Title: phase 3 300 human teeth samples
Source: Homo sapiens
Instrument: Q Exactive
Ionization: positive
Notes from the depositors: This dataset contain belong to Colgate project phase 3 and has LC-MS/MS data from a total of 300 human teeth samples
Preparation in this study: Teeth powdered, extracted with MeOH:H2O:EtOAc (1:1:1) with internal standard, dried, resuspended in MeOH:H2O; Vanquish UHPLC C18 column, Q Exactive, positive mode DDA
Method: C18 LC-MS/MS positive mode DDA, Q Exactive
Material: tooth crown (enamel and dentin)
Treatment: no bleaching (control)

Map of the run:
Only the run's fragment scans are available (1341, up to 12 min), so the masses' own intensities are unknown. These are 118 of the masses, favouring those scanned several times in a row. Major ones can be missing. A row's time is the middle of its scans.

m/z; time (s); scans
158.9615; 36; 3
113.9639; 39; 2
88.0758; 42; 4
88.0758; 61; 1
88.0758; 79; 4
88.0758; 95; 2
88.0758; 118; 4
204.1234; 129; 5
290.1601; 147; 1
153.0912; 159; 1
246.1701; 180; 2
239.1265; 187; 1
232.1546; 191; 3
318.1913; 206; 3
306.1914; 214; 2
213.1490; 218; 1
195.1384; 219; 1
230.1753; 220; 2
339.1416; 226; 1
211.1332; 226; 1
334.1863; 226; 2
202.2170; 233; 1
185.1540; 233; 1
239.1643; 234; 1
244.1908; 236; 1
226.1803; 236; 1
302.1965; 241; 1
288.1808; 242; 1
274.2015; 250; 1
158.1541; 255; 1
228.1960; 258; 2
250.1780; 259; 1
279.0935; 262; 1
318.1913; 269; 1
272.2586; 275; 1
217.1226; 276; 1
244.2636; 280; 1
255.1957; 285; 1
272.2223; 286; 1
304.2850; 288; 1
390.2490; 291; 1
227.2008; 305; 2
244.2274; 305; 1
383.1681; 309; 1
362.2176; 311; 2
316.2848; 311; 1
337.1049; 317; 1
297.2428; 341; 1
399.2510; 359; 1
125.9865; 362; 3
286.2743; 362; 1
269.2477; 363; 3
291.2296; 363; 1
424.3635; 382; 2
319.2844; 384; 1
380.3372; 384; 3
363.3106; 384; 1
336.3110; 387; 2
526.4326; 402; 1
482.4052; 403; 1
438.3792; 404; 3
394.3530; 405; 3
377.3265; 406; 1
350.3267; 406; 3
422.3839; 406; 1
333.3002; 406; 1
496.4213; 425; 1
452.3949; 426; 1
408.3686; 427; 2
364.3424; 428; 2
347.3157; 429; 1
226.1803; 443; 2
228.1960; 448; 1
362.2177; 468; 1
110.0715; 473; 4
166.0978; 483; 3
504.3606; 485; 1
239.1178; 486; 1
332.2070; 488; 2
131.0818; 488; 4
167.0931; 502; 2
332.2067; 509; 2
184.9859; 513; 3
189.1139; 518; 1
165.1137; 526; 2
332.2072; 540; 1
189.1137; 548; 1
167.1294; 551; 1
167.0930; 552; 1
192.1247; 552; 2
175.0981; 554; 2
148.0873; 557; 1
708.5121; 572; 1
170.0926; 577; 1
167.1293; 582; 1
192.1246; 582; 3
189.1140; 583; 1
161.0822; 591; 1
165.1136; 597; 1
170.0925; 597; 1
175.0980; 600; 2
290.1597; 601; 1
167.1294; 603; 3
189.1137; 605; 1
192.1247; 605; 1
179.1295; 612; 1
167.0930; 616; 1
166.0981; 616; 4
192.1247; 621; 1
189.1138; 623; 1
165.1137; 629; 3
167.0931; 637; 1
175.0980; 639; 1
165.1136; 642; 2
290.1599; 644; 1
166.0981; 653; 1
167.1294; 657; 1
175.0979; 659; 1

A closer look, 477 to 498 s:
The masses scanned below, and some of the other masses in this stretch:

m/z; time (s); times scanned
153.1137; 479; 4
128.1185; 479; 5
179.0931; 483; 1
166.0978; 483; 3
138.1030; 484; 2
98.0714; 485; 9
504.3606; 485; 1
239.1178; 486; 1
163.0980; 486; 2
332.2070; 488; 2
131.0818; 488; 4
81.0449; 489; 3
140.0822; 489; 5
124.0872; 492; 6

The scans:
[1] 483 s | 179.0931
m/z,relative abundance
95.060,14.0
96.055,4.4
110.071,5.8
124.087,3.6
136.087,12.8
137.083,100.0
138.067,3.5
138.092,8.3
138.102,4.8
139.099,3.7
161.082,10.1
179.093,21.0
Ion C8H11N4O+, likely [M+H]+ of C8H10N4O; structure open. (p = 0.82).
Peak formulas, by exact mass: 179.093 precursor | 161.082 C8H9N4+ (H2O lost) | 137.083 C6H9N4+ (C2H2O lost) | 136.087 C7H10N3+ (HNCO lost) | 110.071 C5H8N3+ (C3H3NO lost) | 96.055 C4H6N3+ (C4H5NO lost) | 95.060 C5H7N2+ (C3H4N2O lost)
Candidates for C8H10N4O [M+H]+, with the chance of each: 11% N-[(Z)-1-pyrazin-2-ylethylideneamino]acetamide, CC(=O)NN=C(C)c1cnccn1 | 89% other

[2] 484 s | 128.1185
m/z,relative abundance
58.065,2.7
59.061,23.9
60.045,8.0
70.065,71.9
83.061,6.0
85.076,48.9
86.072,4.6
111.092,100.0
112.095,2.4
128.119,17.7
The ion is C6H14N3+. (p = 1.00).
Peak formulas, by exact mass: 128.119 precursor | 111.092 C6H11N2+ (NH3 lost) | 86.072 C3H8N3+ (C3H6 lost) | 85.076 C4H9N2+ (C2H5N lost) | 83.061 C4H7N2+ (C2H7N lost) | 70.065 C4H8N+ (C2H6N2 lost) | 59.061 C2H7N2+ (C4H7N lost)
Candidates for C6H13N3 [M+H]+, with the chance of each: 10% 2-(2-methyl-4,5-dihydroimidazol-1-yl)ethanamine, CC1=NCCN1CCN | 90% other

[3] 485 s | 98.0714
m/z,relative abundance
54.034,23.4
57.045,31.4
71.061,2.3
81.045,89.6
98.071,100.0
The ion is C4H8N3+. (p = 1.00).
Peak formulas, by exact mass: 98.071 precursor | 81.045 C4H5N2+ (NH3 lost) | 57.045 C2H5N2+ (C2H3N lost) | 54.034 C3H4N+ (CH4N2 lost)

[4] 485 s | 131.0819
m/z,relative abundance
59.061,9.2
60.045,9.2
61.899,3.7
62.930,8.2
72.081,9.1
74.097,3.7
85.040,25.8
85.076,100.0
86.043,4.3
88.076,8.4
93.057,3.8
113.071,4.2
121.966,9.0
Ion C5H11N2O2+, likely [M+H]+ of C5H10N2O2; structure open. (p = 0.83). Likely class: Carboxylic acids and derivatives.
Peak formulas, by exact mass: 113.071 C5H9N2O+ (H2O lost) | 88.076 C4H10NO+ (HNCO lost) | 85.076 C4H9N2+ (CH2O2 lost) | 85.040 C3H5N2O+ (C2H6O lost) | 72.081 C4H10N+ (CHNO2 lost) | 60.045 C2H6NO+ (C3H5NO lost) | 59.061 C2H7N2+ (C3H4O2 lost)
Candidates for C5H10N2O2 [M+H]+, with the chance of each: 20% O=C(O)C1CCCNN1 | 6% 1-amino-l-proline, NN1CCCC1C(=O)O | 5% piperazine-2-carboxylic acid, O=C(O)C1CNCCN1 | 69% other

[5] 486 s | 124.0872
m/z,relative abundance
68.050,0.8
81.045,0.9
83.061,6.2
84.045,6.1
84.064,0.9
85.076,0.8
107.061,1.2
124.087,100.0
The ion is C6H10N3+. (p = 0.96).
Peak formulas, by exact mass: 124.087 precursor | 107.061 C6H7N2+ (NH3 lost) | 85.076 C4H9N2+ (C2HN lost) | 83.061 C4H7N2+ (C2H3N lost) | 81.045 C4H5N2+ (C2H5N lost) | 68.050 C4H6N+ (C2H4N2 lost)

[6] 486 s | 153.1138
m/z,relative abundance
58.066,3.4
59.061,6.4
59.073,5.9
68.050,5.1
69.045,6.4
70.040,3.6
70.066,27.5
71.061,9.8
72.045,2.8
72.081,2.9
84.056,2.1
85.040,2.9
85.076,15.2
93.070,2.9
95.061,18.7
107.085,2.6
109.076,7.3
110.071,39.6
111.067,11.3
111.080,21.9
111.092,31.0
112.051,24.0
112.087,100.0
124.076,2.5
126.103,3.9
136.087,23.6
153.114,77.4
The ion is C7H13N4+. (p = 0.98).
Peak formulas, by exact mass: 153.114 precursor | 136.087 C7H10N3+ (NH3 lost) | 112.087 C5H10N3+ (C2H3N lost) | 111.092 C6H11N2+ (CH2N2 lost) | 111.067 C4H7N4+ (C3H6 lost) | 110.071 C5H8N3+ (C2H5N lost) | 109.076 C6H9N2+ (CH4N2 lost) | 95.061 C5H7N2+ (C2H6N2 lost) | 85.076 C4H9N2+ (C3H4N2 lost) | 71.061 C3H7N2+ (C4H6N2 lost) | 70.066 C4H8N+ (C3H5N3 lost) | 69.045 C3H5N2+ (C4H8N2 lost) | 68.050 C4H6N+ (C3H7N3 lost) | 59.061 C2H7N2+ (C5H6N2 lost)

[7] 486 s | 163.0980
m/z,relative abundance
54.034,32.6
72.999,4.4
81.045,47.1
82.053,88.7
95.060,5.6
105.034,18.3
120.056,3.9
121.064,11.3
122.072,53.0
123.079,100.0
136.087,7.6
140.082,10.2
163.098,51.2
The ion is C8H11N4+. (p = 1.00).
Peak formulas, by exact mass: 163.098 precursor | 136.087 C7H10N3+ (HCN lost) | 123.079 C6H9N3+• | 122.072 C6H8N3+ (C2H3N lost) | 121.064 C6H7N3+• | 95.060 C5H7N2+ (C3H4N2 lost) | 81.045 C4H5N2+ (C4H6N2 lost) | 54.034 C3H4N+

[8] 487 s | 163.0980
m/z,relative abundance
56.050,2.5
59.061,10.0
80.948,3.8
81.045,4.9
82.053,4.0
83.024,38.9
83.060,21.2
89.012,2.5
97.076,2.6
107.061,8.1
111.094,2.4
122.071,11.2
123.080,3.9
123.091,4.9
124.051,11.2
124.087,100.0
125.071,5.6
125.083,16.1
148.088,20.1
The ion is C8H11N4+. (p = 0.98).
Peak formulas, by exact mass: 125.083 C5H9N4+ (C3H2 lost) | 124.087 C6H10N3+ (C2HN lost) | 123.091 C7H11N2+ (CN2 lost) | 122.071 C6H8N3+ (C2H3N lost) | 107.061 C6H7N2+ (C2H4N2 lost) | 83.060 C4H7N2+ (C4H4N2 lost) | 81.045 C4H5N2+ (C4H6N2 lost) | 59.061 C2H7N2+

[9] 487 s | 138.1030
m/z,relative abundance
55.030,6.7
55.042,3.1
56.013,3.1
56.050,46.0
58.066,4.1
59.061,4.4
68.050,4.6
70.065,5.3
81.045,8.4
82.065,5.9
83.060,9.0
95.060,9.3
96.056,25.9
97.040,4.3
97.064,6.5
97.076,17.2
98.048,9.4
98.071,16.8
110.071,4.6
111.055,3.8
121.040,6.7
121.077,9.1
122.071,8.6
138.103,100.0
The ion is C7H12N3+. (p = 0.99).
Peak formulas, by exact mass: 138.103 precursor | 122.071 C6H8N3+ (CH4 lost) | 121.077 C7H9N2+ (NH3 lost) | 110.071 C5H8N3+ (C2H4 lost) | 98.071 C4H8N3+ (C3H4 lost) | 97.076 C5H9N2+ (C2H3N lost) | 96.056 C4H6N3+ (C3H6 lost) | 95.060 C5H7N2+ (C2H5N lost) | 83.060 C4H7N2+ (C3H5N lost) | 82.065 C5H8N+ (C2H4N2 lost) | 81.045 C4H5N2+ (C3H7N lost) | 70.065 C4H8N+ (C3H4N2 lost) | 68.050 C4H6N+ (C3H6N2 lost) | 59.061 C2H7N2+ (C5H5N lost) | 58.066 C3H8N+ (C4H4N2 lost) | 56.050 C3H6N+ (C4H6N2 lost) | 55.030 C2H3N2+ (C5H9N lost)

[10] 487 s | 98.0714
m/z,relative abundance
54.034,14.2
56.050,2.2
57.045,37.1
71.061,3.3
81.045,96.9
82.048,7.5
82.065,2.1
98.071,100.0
The ion is C4H8N3+. (p = 1.00).
Peak formulas, by exact mass: 98.071 precursor | 81.045 C4H5N2+ (NH3 lost) | 57.045 C2H5N2+ (C2H3N lost) | 54.034 C3H4N+ (CH4N2 lost)

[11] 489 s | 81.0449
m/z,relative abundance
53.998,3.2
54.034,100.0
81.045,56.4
The ion is C4H5N2+. May be an in-source fragment. (p = 0.99).
Peak formulas, by exact mass: 81.045 precursor | 54.034 C3H4N+ (HCN lost)

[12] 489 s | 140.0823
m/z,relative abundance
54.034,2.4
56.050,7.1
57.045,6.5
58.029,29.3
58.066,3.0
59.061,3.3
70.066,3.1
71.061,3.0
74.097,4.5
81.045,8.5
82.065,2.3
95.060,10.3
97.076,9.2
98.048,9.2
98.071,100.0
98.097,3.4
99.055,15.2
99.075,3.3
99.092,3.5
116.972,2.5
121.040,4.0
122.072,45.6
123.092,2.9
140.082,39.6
The ion is C6H10N3O+. (p = 0.99).
Peak formulas, by exact mass: 140.082 precursor | 122.072 C6H8N3+ (H2O lost) | 99.055 C4H7N2O+ (C2H3N lost) | 98.071 C4H8N3+ (C2H2O lost) | 97.076 C5H9N2+ (HNCO lost) | 95.060 C5H7N2+ (CH3NO lost) | 81.045 C4H5N2+ (C2H5NO lost) | 58.029 C2H4NO+ (C4H6N2 lost) | 57.045 C2H5N2+ (C4H5NO lost) | 56.050 C3H6N+ (C3H4N2O lost)

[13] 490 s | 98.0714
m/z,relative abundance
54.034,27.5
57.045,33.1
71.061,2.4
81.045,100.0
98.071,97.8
The ion is C4H8N3+. (p = 1.00).
Peak formulas, by exact mass: 98.071 precursor | 81.045 C4H5N2+ (NH3 lost) | 57.045 C2H5N2+ (C2H3N lost) | 54.034 C3H4N+ (CH4N2 lost)

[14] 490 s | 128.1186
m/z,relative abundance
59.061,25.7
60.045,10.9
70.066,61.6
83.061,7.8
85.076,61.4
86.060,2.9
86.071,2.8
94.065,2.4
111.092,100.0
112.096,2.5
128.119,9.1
The ion is C6H14N3+. (p = 1.00).
Peak formulas, by exact mass: 128.119 precursor | 111.092 C6H11N2+ (NH3 lost) | 85.076 C4H9N2+ (C2H5N lost) | 83.061 C4H7N2+ (C2H7N lost) | 70.066 C4H8N+ (C2H6N2 lost) | 59.061 C2H7N2+ (C4H7N lost)
Candidates for C6H13N3 [M+H]+, with the chance of each: 10% 2-(2-methyl-4,5-dihydroimidazol-1-yl)ethanamine, CC1=NCCN1CCN | 90% other

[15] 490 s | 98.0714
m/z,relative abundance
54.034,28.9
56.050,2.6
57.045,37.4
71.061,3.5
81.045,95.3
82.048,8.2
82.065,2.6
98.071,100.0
The ion is C4H8N3+. (p = 1.00).
Peak formulas, by exact mass: 98.071 precursor | 81.045 C4H5N2+ (NH3 lost) | 57.045 C2H5N2+ (C2H3N lost) | 54.034 C3H4N+ (CH4N2 lost)

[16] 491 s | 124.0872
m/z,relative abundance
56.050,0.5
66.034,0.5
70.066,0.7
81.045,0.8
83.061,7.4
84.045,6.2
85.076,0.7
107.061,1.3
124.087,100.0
The ion is C6H10N3+. (p = 0.96).
Peak formulas, by exact mass: 124.087 precursor | 107.061 C6H7N2+ (NH3 lost) | 85.076 C4H9N2+ (C2HN lost) | 83.061 C4H7N2+ (C2H3N lost) | 81.045 C4H5N2+ (C2H5N lost) | 70.066 C4H8N+ (C2H2N2 lost) | 66.034 C4H4N+ (C2H6N2 lost) | 56.050 C3H6N+ (C3H4N2 lost)

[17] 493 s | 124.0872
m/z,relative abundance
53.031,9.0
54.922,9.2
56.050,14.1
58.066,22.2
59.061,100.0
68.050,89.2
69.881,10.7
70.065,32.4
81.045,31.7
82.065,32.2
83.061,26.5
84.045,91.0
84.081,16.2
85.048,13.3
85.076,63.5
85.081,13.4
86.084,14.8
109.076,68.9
The ion is C6H10N3+. (p = 0.94).
Peak formulas, by exact mass: 85.076 C4H9N2+ (C2HN lost) | 84.081 C5H10N+ (CN2 lost) | 83.061 C4H7N2+ (C2H3N lost) | 82.065 C5H8N+ (CH2N2 lost) | 81.045 C4H5N2+ (C2H5N lost) | 70.065 C4H8N+ (C2H2N2 lost) | 68.050 C4H6N+ (C2H4N2 lost) | 59.061 C2H7N2+ (C4H3N lost) | 58.066 C3H8N+ (C3H2N2 lost) | 56.050 C3H6N+ (C3H4N2 lost)

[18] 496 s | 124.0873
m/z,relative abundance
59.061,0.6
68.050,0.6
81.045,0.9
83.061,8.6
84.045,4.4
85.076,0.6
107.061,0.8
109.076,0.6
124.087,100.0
The ion is C6H10N3+. (p = 0.96).
Peak formulas, by exact mass: 124.087 precursor | 107.061 C6H7N2+ (NH3 lost) | 85.076 C4H9N2+ (C2HN lost) | 83.061 C4H7N2+ (C2H3N lost) | 81.045 C4H5N2+ (C2H5N lost) | 68.050 C4H6N+ (C2H4N2 lost) | 59.061 C2H7N2+ (C4H3N lost)

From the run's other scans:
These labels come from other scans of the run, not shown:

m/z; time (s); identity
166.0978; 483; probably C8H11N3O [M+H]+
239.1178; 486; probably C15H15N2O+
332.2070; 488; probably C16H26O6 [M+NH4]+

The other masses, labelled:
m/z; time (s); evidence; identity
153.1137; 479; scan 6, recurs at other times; C7H13N4+ (perhaps background, or a peak's tail)
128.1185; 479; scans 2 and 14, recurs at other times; C6H14N3+ (perhaps background, or a peak's tail)
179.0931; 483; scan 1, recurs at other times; probably C8H10N4O [M+H]+ (perhaps background, or a peak's tail)
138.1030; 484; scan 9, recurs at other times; C7H12N3+ (perhaps background, or a peak's tail)
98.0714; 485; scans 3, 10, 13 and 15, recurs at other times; C4H8N3+ (perhaps background, or a peak's tail)
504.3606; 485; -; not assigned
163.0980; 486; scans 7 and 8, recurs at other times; C8H11N4+ (perhaps background, or a peak's tail)
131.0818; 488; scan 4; probably C5H10N2O2 [M+H]+
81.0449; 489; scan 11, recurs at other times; C4H5N2+ (perhaps background, or a peak's tail)
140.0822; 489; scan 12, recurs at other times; C6H10N3O+ (perhaps background, or a peak's tail)
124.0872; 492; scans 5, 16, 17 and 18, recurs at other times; C6H10N3+ (perhaps background, or a peak's tail)